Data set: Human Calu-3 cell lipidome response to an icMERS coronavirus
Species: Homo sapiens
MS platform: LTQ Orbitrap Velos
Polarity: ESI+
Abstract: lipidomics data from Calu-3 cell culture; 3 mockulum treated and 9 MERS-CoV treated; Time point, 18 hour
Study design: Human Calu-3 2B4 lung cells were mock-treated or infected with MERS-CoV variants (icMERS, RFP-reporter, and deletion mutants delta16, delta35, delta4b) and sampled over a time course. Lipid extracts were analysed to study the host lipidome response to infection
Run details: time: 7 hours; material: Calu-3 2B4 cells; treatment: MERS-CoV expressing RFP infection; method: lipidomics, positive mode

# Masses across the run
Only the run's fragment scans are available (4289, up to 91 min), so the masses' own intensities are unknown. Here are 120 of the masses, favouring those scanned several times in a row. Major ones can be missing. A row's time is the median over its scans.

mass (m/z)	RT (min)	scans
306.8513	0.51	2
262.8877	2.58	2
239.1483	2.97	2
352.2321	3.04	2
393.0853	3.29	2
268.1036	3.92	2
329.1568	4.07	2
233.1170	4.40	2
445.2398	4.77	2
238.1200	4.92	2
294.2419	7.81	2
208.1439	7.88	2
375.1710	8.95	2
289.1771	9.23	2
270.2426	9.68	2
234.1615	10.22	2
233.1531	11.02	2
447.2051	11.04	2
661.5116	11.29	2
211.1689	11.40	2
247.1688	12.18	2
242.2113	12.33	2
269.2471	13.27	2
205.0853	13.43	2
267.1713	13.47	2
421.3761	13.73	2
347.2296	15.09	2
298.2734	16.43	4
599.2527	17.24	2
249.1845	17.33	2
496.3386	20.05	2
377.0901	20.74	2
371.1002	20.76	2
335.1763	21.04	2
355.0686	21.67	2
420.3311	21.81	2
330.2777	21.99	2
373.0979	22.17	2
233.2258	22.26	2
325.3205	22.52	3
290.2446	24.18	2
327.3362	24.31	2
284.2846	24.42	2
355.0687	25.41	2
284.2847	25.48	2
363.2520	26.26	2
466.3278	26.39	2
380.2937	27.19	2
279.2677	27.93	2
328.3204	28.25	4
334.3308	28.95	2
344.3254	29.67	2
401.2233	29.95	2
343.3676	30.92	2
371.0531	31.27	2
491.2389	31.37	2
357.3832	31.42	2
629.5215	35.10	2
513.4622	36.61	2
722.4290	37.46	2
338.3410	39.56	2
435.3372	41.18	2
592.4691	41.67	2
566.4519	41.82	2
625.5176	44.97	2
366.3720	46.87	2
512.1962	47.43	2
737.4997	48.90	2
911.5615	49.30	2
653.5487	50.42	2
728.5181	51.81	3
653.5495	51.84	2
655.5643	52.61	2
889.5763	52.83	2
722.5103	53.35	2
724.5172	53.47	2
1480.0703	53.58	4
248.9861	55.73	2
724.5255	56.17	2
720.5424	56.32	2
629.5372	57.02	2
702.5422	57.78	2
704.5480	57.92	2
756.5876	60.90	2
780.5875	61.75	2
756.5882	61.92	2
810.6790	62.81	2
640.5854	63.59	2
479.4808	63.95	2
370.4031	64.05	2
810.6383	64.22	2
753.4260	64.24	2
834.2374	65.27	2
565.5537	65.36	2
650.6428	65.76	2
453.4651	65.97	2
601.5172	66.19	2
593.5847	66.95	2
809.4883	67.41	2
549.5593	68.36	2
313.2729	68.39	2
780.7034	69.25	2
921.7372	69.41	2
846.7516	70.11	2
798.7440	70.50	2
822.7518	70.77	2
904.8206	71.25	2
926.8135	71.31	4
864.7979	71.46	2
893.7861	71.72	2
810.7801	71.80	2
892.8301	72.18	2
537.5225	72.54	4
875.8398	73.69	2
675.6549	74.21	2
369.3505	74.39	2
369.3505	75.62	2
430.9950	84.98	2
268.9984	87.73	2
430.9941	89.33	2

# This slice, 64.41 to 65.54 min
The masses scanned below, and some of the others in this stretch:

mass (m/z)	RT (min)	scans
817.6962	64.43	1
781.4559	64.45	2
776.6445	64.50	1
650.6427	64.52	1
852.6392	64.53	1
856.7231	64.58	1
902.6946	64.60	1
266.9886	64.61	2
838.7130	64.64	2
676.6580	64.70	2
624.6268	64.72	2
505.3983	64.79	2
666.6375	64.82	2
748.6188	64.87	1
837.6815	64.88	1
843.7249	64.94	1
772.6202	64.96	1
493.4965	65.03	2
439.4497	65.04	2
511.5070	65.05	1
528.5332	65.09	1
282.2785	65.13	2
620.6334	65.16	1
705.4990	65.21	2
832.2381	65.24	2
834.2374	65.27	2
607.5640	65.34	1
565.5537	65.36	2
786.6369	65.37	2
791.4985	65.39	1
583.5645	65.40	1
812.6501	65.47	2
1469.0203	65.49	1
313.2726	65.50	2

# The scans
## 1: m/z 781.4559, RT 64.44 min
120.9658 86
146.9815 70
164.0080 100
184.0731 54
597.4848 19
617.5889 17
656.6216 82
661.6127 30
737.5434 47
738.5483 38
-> Formula: undetermined. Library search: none.

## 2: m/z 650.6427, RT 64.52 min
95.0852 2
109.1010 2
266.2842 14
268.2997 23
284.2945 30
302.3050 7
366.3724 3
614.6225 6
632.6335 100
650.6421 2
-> Tentatively the lipid Cer 42:1;O2 (C42H83NO3, [M+H]+).
Peak formulas, by exact mass:
- m/z 266.2842 C18H36N+
- m/z 268.2997 C18H38N+
- m/z 284.2945 C18H38NO+
- m/z 302.3050 C18H40NO2+
- m/z 614.6225 C42H80NO+ loss of 2 H2O
- m/z 632.6335 C42H82NO2+ loss of H2O
- m/z 650.6421 C42H84NO3+ (precursor)

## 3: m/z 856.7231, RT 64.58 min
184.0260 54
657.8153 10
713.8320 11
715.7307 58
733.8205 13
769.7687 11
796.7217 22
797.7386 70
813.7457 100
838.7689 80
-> Tentative composition C50H98NO9+. This scan alone may not settle the call. Some main peaks are unassigned, so the spectrum may be mixed.

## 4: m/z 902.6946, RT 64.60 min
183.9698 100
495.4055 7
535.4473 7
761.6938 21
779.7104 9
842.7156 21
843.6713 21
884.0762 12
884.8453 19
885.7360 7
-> Tentative composition C52H98NNaO7P+. Another ion of the same compound would help confirm this.

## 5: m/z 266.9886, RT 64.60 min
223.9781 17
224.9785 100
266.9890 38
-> Likely inorganic or metal-containing ion.

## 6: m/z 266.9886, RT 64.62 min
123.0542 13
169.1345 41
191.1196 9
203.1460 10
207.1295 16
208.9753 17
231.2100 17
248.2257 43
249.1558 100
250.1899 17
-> Likely inorganic or metal-containing ion. This scan alone may not settle the call.

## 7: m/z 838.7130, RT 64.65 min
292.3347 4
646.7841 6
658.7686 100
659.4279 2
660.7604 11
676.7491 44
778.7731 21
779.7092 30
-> The ion is C50H96NO8+. This scan alone may not settle the call. Some main peaks are unassigned, so the spectrum may be mixed.

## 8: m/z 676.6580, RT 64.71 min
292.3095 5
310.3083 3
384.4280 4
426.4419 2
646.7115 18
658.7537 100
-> Likely inorganic or metal-containing ion. This scan alone may not settle the call.

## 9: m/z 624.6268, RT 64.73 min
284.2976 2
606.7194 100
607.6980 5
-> Tentative composition C40H82NO3+. This scan alone may not settle the call. Some main peaks are unassigned, so the spectrum may be mixed.

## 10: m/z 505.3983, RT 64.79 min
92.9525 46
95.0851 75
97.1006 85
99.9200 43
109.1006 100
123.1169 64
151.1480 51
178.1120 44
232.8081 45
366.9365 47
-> Tentative composition C30H53N2O4+.

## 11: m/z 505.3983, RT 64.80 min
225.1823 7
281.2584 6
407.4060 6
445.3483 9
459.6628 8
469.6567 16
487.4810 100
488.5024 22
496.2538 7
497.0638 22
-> Tentative composition C30H53N2O4+. This scan alone may not settle the call.

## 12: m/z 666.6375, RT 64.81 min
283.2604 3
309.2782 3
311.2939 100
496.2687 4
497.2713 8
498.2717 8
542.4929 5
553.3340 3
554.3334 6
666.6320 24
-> Tentative composition C42H84NO4+.
Chance of each structure for C42H84NO4 [M]+:
- dimethylbis[2-(octadecanoyloxy)ethyl]azanium, CCCCCCCCCCCCCCCCCC(=O)OCC[N+](C)(C)CCOC(=O)CCCCCCCCCCCCCCCCC 0.36
- none of these 0.64
Peak formulas, by exact mass:
- m/z 311.2939 C20H39O2+
- m/z 666.6320 C42H84NO4+ (precursor)

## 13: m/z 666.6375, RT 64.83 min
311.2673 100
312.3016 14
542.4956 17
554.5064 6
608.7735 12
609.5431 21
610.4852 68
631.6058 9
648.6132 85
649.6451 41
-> Tentative composition C42H84NO4+. Some main peaks are unassigned, so the spectrum may be mixed.

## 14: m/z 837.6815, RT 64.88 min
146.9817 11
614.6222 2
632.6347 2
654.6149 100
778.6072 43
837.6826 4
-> Probably SM 42:1;O2, C47H95N2O6P, as [M+Na]+.
Peak formulas, by exact mass:
- m/z 146.9817 C2H5NaO4P+
- m/z 778.6072 C44H86NNaO6P+ loss of C3H9N
- m/z 837.6826 C47H95N2NaO6P+ (precursor)

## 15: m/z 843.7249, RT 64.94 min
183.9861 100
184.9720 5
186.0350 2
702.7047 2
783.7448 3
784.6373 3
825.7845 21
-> Tentative composition C49H100N2O6P+. This scan alone may not settle the call.

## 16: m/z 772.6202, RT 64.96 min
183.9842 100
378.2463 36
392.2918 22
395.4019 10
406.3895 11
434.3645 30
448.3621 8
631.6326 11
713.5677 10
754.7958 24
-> Tentative composition C44H87NO7P+.

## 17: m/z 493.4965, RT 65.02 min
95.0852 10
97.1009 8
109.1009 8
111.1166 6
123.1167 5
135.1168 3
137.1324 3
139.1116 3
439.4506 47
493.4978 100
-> Tentative composition C33H65O2+. This scan alone may not settle the call.
Peak formulas, by exact mass:
- m/z 95.0852 C7H11+
- m/z 97.1009 C7H13+
- m/z 109.1009 C8H13+
- m/z 111.1166 C8H15+
- m/z 123.1167 C9H15+
- m/z 135.1168 C10H15+
- m/z 137.1324 C10H17+
- m/z 139.1116 C9H15O+
- m/z 439.4506 C29H59O2+ loss of C4H6
- m/z 493.4978 C33H65O2+ (precursor)

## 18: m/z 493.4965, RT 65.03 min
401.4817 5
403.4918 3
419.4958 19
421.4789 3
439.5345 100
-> Tentative composition C33H65O2+. This scan alone may not settle the call. Some main peaks are unassigned, so the spectrum may be mixed.

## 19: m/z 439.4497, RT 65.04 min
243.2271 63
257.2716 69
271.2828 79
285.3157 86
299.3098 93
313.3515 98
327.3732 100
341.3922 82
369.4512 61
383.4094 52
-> The ion is C29H59O2+. This scan alone may not settle the call. Some main peaks are unassigned, so the spectrum may be mixed.

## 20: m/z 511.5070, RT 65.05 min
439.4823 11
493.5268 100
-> The ion is C33H67O3+. This scan alone may not settle the call.

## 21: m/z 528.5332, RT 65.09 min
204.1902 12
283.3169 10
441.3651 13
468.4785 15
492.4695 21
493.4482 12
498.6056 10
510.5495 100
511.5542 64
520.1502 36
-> Tentative composition C33H70NO3+. This scan alone may not settle the call.

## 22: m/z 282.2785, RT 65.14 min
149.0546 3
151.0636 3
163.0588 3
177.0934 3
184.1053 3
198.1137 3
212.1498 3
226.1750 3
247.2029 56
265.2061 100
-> The ion is C18H36NO+. This scan alone may not settle the call. Some main peaks are unassigned, so the spectrum may be mixed.

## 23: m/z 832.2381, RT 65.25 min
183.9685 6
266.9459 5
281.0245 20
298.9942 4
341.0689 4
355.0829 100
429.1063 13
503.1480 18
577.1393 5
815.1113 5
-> Likely siloxane background ion. This scan alone may not settle the call.

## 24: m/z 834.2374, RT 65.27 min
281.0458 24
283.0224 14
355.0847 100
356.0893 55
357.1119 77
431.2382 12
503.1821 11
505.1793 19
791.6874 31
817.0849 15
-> Likely siloxane background ion. This scan alone may not settle the call.

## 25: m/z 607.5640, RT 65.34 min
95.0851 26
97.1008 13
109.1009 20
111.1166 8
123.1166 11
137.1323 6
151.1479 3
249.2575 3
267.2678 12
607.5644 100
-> The ion is C39H75O4+. Likely class: Glycerolipids.
Peak formulas, by exact mass:
- m/z 95.0851 C7H11+
- m/z 97.1008 C7H13+
- m/z 109.1009 C8H13+
- m/z 111.1166 C8H15+
- m/z 123.1166 C9H15+
- m/z 137.1323 C10H17+
- m/z 151.1479 C11H19+
- m/z 249.2575 C18H33+
- m/z 267.2678 C18H35O+
- m/z 607.5644 C39H75O4+ (precursor)

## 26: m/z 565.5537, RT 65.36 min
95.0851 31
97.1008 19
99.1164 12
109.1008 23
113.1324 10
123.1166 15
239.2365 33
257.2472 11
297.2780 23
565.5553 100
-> Tentative composition C37H73O3+. Another ion of the same compound would help confirm this.
Peak formulas, by exact mass:
- m/z 95.0851 C7H11+
- m/z 97.1008 C7H13+
- m/z 99.1164 C7H15+
- m/z 109.1008 C8H13+
- m/z 113.1324 C8H17+
- m/z 123.1166 C9H15+
- m/z 239.2365 C16H31O+
- m/z 257.2472 C16H33O2+
- m/z 297.2780 C19H37O2+
- m/z 565.5553 C37H73O3+ (precursor)

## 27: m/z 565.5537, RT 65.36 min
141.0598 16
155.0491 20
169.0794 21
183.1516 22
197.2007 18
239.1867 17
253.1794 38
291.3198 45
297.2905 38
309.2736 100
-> Tentative composition C37H73O3+. Another ion of the same compound would help confirm this.

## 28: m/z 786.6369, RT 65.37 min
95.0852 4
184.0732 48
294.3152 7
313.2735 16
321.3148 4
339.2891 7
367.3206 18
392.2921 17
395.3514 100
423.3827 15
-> Tentatively the lipid PE O-40:2 (C45H88NO7P, [M+H]+).
Peak formulas, by exact mass:
- m/z 95.0852 C7H11+
- m/z 184.0732 C5H15NO4P+
- m/z 294.3152 C20H40N+
- m/z 313.2735 C19H37O3+
- m/z 339.2891 C21H39O3+
- m/z 367.3206 C23H43O3+
- m/z 392.2921 C20H43NO4P+
- m/z 395.3514 C25H47O3+
- m/z 423.3827 C27H51O3+

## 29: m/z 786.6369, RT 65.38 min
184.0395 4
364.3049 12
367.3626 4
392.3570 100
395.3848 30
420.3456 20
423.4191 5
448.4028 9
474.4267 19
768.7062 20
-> Tentatively the lipid PE O-40:2 (C45H88NO7P, [M+H]+). This scan alone may not settle the call.
Peak formulas, by exact mass:
- m/z 184.0395 C11H6NO2+
- m/z 420.3456 C26H46NO3+
- m/z 423.4191 C28H55O2+

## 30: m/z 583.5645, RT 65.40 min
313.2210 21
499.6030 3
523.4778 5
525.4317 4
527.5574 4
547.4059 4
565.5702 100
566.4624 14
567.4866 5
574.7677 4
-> Tentative composition C37H75O4+. This scan alone may not settle the call.

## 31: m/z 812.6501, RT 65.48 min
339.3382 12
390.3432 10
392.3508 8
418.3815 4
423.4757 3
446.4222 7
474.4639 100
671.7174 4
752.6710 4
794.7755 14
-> The ion is C47H91NO7P+. This scan alone may not settle the call.

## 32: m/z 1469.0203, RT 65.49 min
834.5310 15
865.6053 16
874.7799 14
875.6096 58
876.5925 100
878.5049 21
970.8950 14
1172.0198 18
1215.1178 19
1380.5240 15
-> Tentative composition C81H148NO17P2+. This scan alone may not settle the call. Some main peaks are unassigned, so the spectrum may be mixed.

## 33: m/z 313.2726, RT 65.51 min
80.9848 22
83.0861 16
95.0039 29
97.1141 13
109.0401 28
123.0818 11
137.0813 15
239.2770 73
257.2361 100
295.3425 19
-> Tentative composition C19H37O3+.

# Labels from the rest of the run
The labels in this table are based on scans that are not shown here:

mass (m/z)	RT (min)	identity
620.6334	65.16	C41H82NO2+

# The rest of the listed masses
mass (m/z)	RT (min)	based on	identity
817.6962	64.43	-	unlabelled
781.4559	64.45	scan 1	unlabelled
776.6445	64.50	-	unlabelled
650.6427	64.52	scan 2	tentatively Cer 42:1;O2, C42H83NO3 [M+H]+
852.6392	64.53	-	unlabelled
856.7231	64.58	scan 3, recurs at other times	tentatively C50H98NO9+ (the spectrum may be mixed) (perhaps background, or a peak's tail)
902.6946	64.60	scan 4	tentatively C52H98NNaO7P+
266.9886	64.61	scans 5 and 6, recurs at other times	probably an inorganic or metal-containing ion (perhaps background, or a peak's tail)
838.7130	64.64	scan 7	probably C50H96NO8+ (the spectrum may be mixed)
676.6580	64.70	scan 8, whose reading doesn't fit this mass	unlabelled
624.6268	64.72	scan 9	tentatively C40H82NO3+ (the spectrum may be mixed)
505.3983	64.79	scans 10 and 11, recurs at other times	tentatively C30H53N2O4+ (perhaps background, or a peak's tail)
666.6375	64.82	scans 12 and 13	tentatively C42H84NO4+
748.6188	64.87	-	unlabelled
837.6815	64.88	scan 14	likely SM 42:1;O2, C47H95N2O6P [M+Na]+
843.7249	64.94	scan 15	tentatively C49H100N2O6P+
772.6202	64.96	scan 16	tentatively C44H87NO7P+
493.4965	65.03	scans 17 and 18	tentatively C33H65O2+
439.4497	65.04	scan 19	probably C29H59O2+ (the spectrum may be mixed)
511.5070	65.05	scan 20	probably C33H67O3+
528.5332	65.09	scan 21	tentatively C33H70NO3+
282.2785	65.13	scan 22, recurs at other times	probably C18H36NO+ (the spectrum may be mixed) (perhaps background, or a peak's tail)
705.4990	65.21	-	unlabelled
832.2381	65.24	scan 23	probably a siloxane background ion
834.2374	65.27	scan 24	probably a siloxane background ion
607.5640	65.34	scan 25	C39H75O4+
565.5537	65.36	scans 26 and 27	tentatively C37H73O3+
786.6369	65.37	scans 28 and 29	tentatively PE O-40:2, C45H88NO7P [M+H]+
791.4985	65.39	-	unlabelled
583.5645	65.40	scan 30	tentatively C37H75O4+
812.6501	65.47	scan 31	probably C47H91NO7P+
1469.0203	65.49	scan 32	tentatively C81H148NO17P2+ (the spectrum may be mixed)
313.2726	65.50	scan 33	tentatively C19H37O3+